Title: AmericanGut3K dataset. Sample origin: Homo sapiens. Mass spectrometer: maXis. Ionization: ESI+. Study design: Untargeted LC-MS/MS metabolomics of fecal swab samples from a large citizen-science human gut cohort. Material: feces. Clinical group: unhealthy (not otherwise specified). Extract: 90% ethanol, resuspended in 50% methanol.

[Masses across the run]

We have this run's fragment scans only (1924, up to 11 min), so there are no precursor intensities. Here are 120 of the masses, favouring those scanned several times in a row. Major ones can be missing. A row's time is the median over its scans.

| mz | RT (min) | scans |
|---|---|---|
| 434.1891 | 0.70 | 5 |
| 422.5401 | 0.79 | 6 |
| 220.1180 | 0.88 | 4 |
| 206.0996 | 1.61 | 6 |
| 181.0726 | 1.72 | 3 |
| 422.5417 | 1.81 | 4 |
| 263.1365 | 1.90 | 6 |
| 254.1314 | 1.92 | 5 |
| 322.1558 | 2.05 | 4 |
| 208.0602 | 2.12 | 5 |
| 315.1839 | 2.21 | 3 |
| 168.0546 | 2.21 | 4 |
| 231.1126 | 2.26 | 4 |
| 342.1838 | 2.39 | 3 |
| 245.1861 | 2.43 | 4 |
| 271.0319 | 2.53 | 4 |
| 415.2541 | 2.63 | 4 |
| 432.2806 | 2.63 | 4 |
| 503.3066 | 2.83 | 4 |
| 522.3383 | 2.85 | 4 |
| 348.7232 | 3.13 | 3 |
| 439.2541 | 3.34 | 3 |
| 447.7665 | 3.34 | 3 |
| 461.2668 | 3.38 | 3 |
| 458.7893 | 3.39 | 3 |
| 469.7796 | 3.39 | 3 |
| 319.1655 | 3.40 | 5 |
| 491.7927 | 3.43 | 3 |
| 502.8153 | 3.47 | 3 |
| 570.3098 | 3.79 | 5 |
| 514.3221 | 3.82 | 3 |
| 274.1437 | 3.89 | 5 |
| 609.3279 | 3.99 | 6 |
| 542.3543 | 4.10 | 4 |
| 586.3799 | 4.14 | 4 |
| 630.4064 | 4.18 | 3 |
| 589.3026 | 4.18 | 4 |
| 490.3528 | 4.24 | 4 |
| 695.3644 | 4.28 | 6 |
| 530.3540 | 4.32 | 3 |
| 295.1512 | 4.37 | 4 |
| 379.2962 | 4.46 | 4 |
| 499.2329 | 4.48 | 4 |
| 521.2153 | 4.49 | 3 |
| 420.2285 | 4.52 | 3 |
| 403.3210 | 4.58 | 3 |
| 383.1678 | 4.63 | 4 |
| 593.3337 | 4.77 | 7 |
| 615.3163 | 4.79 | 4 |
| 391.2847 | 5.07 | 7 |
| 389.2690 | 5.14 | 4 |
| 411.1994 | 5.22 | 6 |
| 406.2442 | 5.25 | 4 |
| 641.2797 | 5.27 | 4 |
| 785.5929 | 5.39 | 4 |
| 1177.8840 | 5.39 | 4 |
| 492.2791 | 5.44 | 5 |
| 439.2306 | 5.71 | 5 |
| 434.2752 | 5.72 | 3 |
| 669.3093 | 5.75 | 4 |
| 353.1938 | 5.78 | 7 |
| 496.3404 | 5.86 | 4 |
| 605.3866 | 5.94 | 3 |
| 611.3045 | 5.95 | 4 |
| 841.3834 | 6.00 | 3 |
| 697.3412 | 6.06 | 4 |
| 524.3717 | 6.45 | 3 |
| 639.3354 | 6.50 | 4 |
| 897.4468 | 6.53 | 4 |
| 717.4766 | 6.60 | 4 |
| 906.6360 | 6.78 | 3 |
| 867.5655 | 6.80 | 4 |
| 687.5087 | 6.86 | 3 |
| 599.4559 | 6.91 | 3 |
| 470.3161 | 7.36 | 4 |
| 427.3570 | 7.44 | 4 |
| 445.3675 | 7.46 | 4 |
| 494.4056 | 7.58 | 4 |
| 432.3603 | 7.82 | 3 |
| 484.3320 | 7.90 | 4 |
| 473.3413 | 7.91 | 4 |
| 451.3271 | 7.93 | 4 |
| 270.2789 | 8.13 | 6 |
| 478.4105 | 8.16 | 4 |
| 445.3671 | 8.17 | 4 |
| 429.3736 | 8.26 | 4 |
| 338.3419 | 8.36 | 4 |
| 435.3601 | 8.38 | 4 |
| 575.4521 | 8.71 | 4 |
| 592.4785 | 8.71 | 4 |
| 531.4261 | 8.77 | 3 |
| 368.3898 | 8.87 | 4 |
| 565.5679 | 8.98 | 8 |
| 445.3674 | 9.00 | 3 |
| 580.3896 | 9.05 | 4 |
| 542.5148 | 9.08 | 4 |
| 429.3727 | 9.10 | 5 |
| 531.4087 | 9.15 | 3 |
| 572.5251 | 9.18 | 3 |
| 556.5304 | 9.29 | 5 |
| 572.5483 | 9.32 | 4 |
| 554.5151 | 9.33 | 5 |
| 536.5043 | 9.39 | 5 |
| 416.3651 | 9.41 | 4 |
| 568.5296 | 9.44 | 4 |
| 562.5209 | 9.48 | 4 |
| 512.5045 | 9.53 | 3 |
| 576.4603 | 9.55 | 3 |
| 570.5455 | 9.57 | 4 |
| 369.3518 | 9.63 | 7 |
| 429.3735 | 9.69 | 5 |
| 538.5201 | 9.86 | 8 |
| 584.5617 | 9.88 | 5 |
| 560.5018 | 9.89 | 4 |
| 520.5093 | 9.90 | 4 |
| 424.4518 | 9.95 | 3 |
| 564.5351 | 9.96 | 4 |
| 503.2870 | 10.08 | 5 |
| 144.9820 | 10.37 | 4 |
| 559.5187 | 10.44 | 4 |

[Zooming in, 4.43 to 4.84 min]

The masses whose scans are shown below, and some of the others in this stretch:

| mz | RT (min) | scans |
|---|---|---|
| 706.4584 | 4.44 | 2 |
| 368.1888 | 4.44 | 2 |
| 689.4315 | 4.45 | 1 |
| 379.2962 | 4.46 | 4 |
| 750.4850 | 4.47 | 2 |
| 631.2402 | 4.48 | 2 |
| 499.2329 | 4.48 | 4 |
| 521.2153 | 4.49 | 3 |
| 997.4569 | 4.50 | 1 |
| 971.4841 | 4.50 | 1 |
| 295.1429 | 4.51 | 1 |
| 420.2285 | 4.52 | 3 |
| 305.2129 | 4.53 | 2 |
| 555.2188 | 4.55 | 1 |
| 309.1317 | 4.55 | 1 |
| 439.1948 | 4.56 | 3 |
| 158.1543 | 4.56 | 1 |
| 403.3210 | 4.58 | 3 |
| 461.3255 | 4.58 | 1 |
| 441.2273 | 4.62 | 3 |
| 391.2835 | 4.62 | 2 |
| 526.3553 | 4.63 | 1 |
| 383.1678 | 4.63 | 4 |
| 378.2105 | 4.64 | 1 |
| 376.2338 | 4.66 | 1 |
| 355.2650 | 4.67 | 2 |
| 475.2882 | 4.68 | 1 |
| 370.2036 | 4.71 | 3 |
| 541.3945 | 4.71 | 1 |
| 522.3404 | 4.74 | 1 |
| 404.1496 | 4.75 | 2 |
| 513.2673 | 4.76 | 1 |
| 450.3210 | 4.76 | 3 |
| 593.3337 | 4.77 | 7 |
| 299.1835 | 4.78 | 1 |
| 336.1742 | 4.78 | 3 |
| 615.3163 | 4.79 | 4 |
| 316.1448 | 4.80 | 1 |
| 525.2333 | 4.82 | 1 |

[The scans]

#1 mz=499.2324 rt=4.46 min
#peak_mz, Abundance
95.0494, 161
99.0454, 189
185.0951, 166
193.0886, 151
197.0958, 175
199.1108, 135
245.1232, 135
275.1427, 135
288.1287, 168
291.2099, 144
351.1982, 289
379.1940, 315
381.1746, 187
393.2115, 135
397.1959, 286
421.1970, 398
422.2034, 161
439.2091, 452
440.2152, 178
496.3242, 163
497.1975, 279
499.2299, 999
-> Fragments with one fitting formula: 95.0494 C6H7O+. Formula: undetermined. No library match.

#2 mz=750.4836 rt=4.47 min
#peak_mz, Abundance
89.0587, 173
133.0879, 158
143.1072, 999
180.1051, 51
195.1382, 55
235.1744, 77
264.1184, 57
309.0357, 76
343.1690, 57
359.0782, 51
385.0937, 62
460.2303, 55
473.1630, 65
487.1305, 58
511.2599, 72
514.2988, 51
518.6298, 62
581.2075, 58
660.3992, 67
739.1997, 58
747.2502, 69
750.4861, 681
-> Ion C34H72NO16+, likely [M+NH4]+ of C34H68O16; structure open. This scan alone may not settle the call. Confidence 0.81.
Chance of each structure for C34H68O16 [M+NH4]+:
  CCCCCC(=O)OCCOCCOCCOCCOCCOCCOCCOCCOCCOCCOCCOCCOCCOCCO (in silico) 0.16
  none of these 0.84
Annotated peaks:
  143.1072: C8H15O2+
  195.1382: C12H19O2+
  343.1690: C24H23O2+
  750.4861: C34H72NO16+ precursor

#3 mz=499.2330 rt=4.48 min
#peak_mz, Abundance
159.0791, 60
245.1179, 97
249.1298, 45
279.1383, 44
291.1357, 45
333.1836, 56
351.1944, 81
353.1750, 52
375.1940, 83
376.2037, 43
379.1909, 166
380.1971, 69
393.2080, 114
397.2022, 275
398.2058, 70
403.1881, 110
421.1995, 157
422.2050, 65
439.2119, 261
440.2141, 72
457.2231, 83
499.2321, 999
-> Ion C28H35O8+, likely [M+H]+ of C28H34O8; structure open. Confidence 0.80.
Annotated peaks:
  245.1179: C15H17O3+
  279.1383: C19H19O2+
  351.1944: C23H27O3+
  353.1750: C22H25O4+
  376.2037: C25H28O3+•
  379.1909: C24H27O4+
  397.2022: C24H29O5+
  421.1995: C26H29O5+
  439.2119: C26H31O6+
  457.2231: C26H33O7+
  499.2321: C28H35O8+ precursor

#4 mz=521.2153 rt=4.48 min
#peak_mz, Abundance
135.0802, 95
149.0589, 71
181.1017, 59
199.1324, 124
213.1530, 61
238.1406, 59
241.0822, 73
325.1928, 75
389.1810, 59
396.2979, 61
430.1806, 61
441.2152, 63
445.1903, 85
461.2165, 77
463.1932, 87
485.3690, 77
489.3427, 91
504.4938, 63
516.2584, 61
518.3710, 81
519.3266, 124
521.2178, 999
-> Elutes with scan 3, and together they fit one molecule, C28H34O8, as [M+H]+ there and [M+Na]+ here. The ion is then C28H34NaO8+.

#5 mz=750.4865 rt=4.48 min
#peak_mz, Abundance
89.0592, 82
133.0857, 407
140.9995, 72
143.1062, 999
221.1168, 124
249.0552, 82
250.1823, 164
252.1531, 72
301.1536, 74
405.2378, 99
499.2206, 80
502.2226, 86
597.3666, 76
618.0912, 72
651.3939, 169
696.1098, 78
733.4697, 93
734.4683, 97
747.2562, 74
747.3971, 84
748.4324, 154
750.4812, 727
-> Ion C34H72NO16+, likely [M+NH4]+ of C34H68O16; structure open. This scan alone may not settle the call. Confidence 0.76.
Chance of each structure for C34H68O16 [M+NH4]+:
  CCCCCC(=O)OCCOCCOCCOCCOCCOCCOCCOCCOCCOCCOCCOCCOCCOCCO (in silico) 0.14
  none of these 0.86
Annotated peaks:
  89.0592: C4H9O2+
  133.0857: C6H13O3+
  143.1062: C8H15O2+
  221.1168: C13H17O3+
  249.0552: C16H9O3+
  651.3939: C32H59O13+
  750.4812: C34H72NO16+ precursor

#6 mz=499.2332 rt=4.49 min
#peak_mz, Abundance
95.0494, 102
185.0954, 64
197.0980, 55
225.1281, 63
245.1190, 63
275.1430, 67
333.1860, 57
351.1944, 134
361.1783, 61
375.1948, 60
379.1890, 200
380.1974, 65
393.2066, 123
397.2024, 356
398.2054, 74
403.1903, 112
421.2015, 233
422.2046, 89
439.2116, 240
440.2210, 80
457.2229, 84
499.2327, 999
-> Ion C28H35O8+, likely [M+H]+ of C28H34O8; structure open. Confidence 0.80.
Annotated peaks:
  95.0494: C6H7O+
  185.0954: C13H13O+
  225.1281: C16H17O+
  275.1430: C20H19O+
  333.1860: C23H25O2+
  351.1944: C23H27O3+
  375.1948: C25H27O3+
  379.1890: C24H27O4+
  380.1974: C24H28O4+•
  393.2066: C25H29O4+
  397.2024: C24H29O5+
  403.1903: C26H27O4+
  421.2015: C26H29O5+
  439.2116: C26H31O6+
  440.2210: C26H32O6+•
  457.2229: C26H33O7+
  499.2327: C28H35O8+ precursor

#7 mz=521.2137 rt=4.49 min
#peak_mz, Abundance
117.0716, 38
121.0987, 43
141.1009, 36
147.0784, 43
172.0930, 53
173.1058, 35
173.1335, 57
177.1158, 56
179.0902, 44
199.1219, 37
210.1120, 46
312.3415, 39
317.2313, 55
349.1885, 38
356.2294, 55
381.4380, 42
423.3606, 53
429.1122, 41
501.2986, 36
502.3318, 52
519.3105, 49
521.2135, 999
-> Comes out with scan 3, and the two masses fit one molecule, C28H34O8, as [M+H]+ there and [M+Na]+ here. That would make the ion C28H34NaO8+.

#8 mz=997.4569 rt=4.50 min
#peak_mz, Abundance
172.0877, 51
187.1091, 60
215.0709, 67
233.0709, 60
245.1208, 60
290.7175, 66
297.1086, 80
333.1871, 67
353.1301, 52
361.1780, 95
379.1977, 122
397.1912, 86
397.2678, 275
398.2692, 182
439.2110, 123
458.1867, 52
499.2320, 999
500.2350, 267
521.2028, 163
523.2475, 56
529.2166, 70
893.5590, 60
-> Comes out with scan 3, and the two masses fit one molecule, C28H34O8, as [M+H]+ there and [2M+H]+ here. [2M+H]+ of C28H34O8; a weak lead is CC(=O)OC1CC(=O)C2(C)C(CC(=O)C3(C)C2CCC2(C)C(c4ccoc4)OC(=O)C4OC423)C1(C)C or something close to it. Another ion of the same compound would help confirm this. Confidence 0.53.
Annotated peaks:
  215.0709: C13H11O3+
  379.1977: C17H31O9+
  439.2110: C26H31O6+
  499.2320: C28H35O8+

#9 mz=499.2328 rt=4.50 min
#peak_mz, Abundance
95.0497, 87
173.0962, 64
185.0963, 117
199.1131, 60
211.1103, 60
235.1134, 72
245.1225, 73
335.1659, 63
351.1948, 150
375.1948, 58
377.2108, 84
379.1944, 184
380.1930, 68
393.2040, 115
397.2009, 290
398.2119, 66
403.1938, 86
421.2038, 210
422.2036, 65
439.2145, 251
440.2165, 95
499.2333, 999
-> Appears at about the same time as scan 8, and the two masses fit one molecule, C28H34O8, as [2M+H]+ there and [M+H]+ here. The ion is then C28H35O8+.

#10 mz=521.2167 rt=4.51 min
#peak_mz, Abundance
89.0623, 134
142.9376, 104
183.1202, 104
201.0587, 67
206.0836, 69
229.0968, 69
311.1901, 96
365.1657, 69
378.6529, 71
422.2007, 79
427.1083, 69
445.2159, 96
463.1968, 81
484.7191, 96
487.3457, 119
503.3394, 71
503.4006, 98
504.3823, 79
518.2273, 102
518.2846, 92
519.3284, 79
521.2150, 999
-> Appears at about the same time as scan 8, and the two masses fit one molecule, C28H34O8, as [2M+H]+ there and [M+Na]+ here. So this ion is probably C28H34NaO8+.

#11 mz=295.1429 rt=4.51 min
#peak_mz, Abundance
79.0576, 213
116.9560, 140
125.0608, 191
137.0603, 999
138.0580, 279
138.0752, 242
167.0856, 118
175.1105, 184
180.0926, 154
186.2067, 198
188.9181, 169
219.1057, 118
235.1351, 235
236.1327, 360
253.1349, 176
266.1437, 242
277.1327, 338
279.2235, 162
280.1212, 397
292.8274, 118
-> Losses from the precursor: H2O to 277.1327. Fragments with one fitting formula: 137.0603 C8H9O2+. Formula: undetermined. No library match.

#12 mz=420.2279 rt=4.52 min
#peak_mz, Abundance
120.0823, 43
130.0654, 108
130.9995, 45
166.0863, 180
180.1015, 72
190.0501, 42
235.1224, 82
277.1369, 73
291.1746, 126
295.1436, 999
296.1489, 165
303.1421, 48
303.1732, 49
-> Best ion formula, uncertain: C25H30N3O3+. Confidence 0.61.
Annotated peaks:
  130.0654: C9H8N+
  166.0863: C9H12NO2+
  180.1015: C10H14NO2+
  190.0501: C10H8NO3+
  235.1224: C16H15N2+
  291.1746: C21H23O+
  295.1436: C18H19N2O2+

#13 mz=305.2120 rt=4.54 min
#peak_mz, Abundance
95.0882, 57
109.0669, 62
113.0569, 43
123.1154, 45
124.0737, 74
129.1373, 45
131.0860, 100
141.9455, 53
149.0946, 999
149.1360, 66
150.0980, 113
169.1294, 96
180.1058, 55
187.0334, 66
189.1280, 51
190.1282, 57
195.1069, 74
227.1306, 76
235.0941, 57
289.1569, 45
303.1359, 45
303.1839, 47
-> Best ion formula, uncertain: C19H29O3+. This scan alone may not settle the call.

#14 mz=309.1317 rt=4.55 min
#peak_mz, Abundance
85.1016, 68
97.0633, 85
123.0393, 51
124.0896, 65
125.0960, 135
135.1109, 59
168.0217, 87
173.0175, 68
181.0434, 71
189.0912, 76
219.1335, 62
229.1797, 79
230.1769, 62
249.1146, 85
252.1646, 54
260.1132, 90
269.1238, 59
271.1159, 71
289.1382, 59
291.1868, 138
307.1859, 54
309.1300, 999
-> Best ion formula, uncertain: C14H22NaO6+. This scan alone may not settle the call.

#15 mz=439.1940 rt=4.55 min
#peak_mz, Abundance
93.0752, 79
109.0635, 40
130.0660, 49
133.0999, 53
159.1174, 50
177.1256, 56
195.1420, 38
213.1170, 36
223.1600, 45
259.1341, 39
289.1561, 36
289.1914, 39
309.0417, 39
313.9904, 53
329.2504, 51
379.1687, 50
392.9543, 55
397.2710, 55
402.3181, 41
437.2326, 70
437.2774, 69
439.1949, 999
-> Composition C20H32NaO9+; not identified further. This scan alone may not settle the call.

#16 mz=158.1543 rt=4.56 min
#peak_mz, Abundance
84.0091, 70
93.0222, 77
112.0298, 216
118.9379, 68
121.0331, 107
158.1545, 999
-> Best ion formula, uncertain: C9H20NO+.

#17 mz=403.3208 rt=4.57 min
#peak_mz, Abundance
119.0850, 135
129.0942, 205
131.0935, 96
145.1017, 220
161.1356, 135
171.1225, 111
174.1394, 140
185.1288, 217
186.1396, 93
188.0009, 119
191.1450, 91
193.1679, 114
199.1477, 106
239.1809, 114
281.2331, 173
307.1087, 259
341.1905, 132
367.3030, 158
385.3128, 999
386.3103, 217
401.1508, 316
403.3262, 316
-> Best ion formula, uncertain: C26H43O3+.

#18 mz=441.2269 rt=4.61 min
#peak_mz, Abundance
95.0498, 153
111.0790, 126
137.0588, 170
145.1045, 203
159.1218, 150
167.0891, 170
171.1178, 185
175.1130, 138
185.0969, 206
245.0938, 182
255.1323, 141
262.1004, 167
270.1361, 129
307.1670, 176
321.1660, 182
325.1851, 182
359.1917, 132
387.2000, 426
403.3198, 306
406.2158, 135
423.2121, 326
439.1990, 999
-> Fragments with one fitting formula: 95.0498 C6H7O+. Formula: undetermined. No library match.

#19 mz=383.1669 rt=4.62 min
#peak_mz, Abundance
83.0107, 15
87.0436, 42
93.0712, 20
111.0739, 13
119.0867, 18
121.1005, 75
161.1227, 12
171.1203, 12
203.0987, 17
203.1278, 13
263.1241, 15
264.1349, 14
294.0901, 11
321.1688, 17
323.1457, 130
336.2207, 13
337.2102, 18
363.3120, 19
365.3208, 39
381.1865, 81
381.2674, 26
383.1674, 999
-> Best ion formula, uncertain: C17H28NaO8+. This scan alone may not settle the call. Confidence 0.82.
Annotated peaks:
  83.0107: C2H4NaO2+
  87.0436: C4H7O2+
  121.1005: C9H13+
  203.1278: C10H19O4+
  264.1349: C15H20O4+•
  323.1457: C15H24NaO6+
  383.1674: C17H28NaO8+ precursor

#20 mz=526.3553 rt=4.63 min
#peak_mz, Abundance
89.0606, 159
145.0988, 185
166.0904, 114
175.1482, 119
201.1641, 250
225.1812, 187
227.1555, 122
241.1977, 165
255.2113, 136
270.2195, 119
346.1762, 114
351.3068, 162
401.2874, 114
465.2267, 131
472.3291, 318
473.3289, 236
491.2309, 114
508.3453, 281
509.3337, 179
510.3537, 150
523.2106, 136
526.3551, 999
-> Best ion formula, uncertain: C29H52NO5S+. This scan alone may not settle the call.

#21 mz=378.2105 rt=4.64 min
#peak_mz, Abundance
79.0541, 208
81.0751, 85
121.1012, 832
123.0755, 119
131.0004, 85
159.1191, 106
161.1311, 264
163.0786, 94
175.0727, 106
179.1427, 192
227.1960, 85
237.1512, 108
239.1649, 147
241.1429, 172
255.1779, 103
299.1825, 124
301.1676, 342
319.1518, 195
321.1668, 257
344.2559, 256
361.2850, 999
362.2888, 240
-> Best ion formula, uncertain: C17H32NO8+. This scan alone may not settle the call. Some main peaks are unassigned, so the spectrum may be mixed.

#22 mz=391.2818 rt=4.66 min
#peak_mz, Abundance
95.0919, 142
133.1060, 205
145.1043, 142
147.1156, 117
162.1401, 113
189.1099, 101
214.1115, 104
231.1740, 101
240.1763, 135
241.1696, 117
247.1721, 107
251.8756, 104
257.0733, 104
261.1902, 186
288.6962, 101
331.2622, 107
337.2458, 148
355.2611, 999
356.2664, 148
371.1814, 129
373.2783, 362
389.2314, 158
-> Best ion formula, uncertain: C22H40NaO4+. This scan alone may not settle the call. Some main peaks are unassigned, so the spectrum may be mixed.

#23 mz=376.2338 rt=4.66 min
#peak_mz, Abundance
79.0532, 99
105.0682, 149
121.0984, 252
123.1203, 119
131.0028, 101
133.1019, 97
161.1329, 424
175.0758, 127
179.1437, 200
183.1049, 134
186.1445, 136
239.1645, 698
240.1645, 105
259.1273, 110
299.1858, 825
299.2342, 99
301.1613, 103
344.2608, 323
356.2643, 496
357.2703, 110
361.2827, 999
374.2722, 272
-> Composition C18H34NO7+; not identified further. This scan alone may not settle the call. Some main peaks are unassigned, so the spectrum may be mixed.

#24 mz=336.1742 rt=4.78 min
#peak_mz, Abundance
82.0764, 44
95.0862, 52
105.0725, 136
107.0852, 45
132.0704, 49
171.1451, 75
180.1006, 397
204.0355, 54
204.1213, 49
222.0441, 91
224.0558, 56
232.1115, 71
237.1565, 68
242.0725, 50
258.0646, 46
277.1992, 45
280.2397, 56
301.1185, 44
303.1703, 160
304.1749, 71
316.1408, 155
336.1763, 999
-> Fragments with one fitting formula: 107.0852 C8H11+, 95.0862 C7H11+. Formula: undetermined. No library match.

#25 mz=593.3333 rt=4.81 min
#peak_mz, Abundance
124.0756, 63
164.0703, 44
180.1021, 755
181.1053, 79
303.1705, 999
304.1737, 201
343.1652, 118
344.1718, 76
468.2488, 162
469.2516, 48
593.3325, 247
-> Ion C33H45N4O6+, likely [M+H]+ of C33H44N4O6; structure open. Confidence 0.99.
Chance of each structure for C33H44N4O6 [M+H]+:
  Urobilinogen, CCC1=C(C)C(Cc2[nH]c(Cc3[nH]c(CC4NC(=O)C(C)=C4CC)c(C)c3CCC(=O)O)c(CCC(=O)O)c2C)NC1=O 0.47
  CCC1=C(C)C(Cc2[nH]c(Cc3[nH]c(CC4NC(=O)C(CC)=C4C)c(C)c3CCC(=O)O)c(CCC(=O)O)c2C)NC1=O 0.14
  none of these 0.39
Annotated peaks:
  124.0756: C7H10NO+
  164.0703: C9H10NO2+
  180.1021: C10H14NO2+
  303.1705: C17H23N2O3+
  343.1652: C19H23N2O4+
  468.2488: C26H34N3O5+
  593.3325: C33H45N4O6+ precursor

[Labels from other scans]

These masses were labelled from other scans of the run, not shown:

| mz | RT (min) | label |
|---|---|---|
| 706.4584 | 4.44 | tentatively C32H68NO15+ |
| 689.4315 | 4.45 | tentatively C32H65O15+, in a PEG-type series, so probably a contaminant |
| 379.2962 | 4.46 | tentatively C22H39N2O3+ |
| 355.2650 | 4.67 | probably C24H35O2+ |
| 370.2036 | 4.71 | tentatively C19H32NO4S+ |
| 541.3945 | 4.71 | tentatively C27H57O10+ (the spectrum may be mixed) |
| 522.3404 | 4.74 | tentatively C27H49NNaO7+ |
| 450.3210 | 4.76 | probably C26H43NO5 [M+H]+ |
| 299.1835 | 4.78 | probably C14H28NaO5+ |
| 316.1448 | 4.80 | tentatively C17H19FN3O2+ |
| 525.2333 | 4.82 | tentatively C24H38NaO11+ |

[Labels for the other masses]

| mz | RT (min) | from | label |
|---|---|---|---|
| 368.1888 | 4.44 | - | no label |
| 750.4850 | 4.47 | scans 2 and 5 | probably C34H68O16 [M+NH4]+ |
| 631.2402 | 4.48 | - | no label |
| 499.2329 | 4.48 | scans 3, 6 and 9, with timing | probably [M+H]+ of the molecule that gives 997.4569 (C28H34O8) |
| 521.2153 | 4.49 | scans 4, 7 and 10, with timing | probably [M+Na]+ of the molecule that gives 997.4569 (C28H34O8) |
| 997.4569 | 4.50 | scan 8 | tentatively CC(=O)OC1CC(=O)C2(C)C(CC(=O)C3(C)C2CCC2(C)C(c4ccoc4)OC(=O)C4OC423)C1(C)C or an isomer, C28H34O8 [2M+H]+ |
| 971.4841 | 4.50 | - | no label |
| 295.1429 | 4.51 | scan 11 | no label |
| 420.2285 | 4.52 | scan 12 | tentatively C25H30N3O3+ |
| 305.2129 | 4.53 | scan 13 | tentatively C19H29O3+ |
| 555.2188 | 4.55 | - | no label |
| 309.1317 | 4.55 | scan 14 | tentatively C14H22NaO6+ |
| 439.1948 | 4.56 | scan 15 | probably C20H32NaO9+ |
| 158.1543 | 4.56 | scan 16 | tentatively C9H20NO+ |
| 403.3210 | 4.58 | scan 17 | tentatively C26H43O3+ |
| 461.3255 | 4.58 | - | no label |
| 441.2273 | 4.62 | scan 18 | no label |
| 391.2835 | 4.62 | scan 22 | tentatively C22H40NaO4+ (the spectrum may be mixed) |
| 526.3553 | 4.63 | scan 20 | tentatively C29H52NO5S+ |
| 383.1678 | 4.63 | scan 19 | tentatively C17H28NaO8+ |
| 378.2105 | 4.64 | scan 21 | tentatively C17H32NO8+ (the spectrum may be mixed) |
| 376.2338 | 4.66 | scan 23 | probably C18H34NO7+ (the spectrum may be mixed) |
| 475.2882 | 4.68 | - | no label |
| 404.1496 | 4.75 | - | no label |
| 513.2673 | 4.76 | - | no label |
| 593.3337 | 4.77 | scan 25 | probably C33H44N4O6 [M+H]+ |
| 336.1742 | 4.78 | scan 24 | no label |
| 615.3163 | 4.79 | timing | probably [M+Na]+ of the molecule that gives 593.3337 (C33H44N4O6) |

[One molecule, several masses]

- At 4.50 min, 3 masses probably come from one molecule, tentatively CC(=O)OC1CC(=O)C2(C)C(CC(=O)C3(C)C2CCC2(C)C(c4ccoc4)OC(=O)C4OC423)C1(C)C or an isomer (C28H34O8): 997.4569 [2M+H]+, 499.2329 [M+H]+ and 521.2153 [M+Na]+.
- At 4.77 min, 2 masses probably come from one molecule, C33H44N4O6: 593.3337 [M+H]+ and 615.3163 [M+Na]+.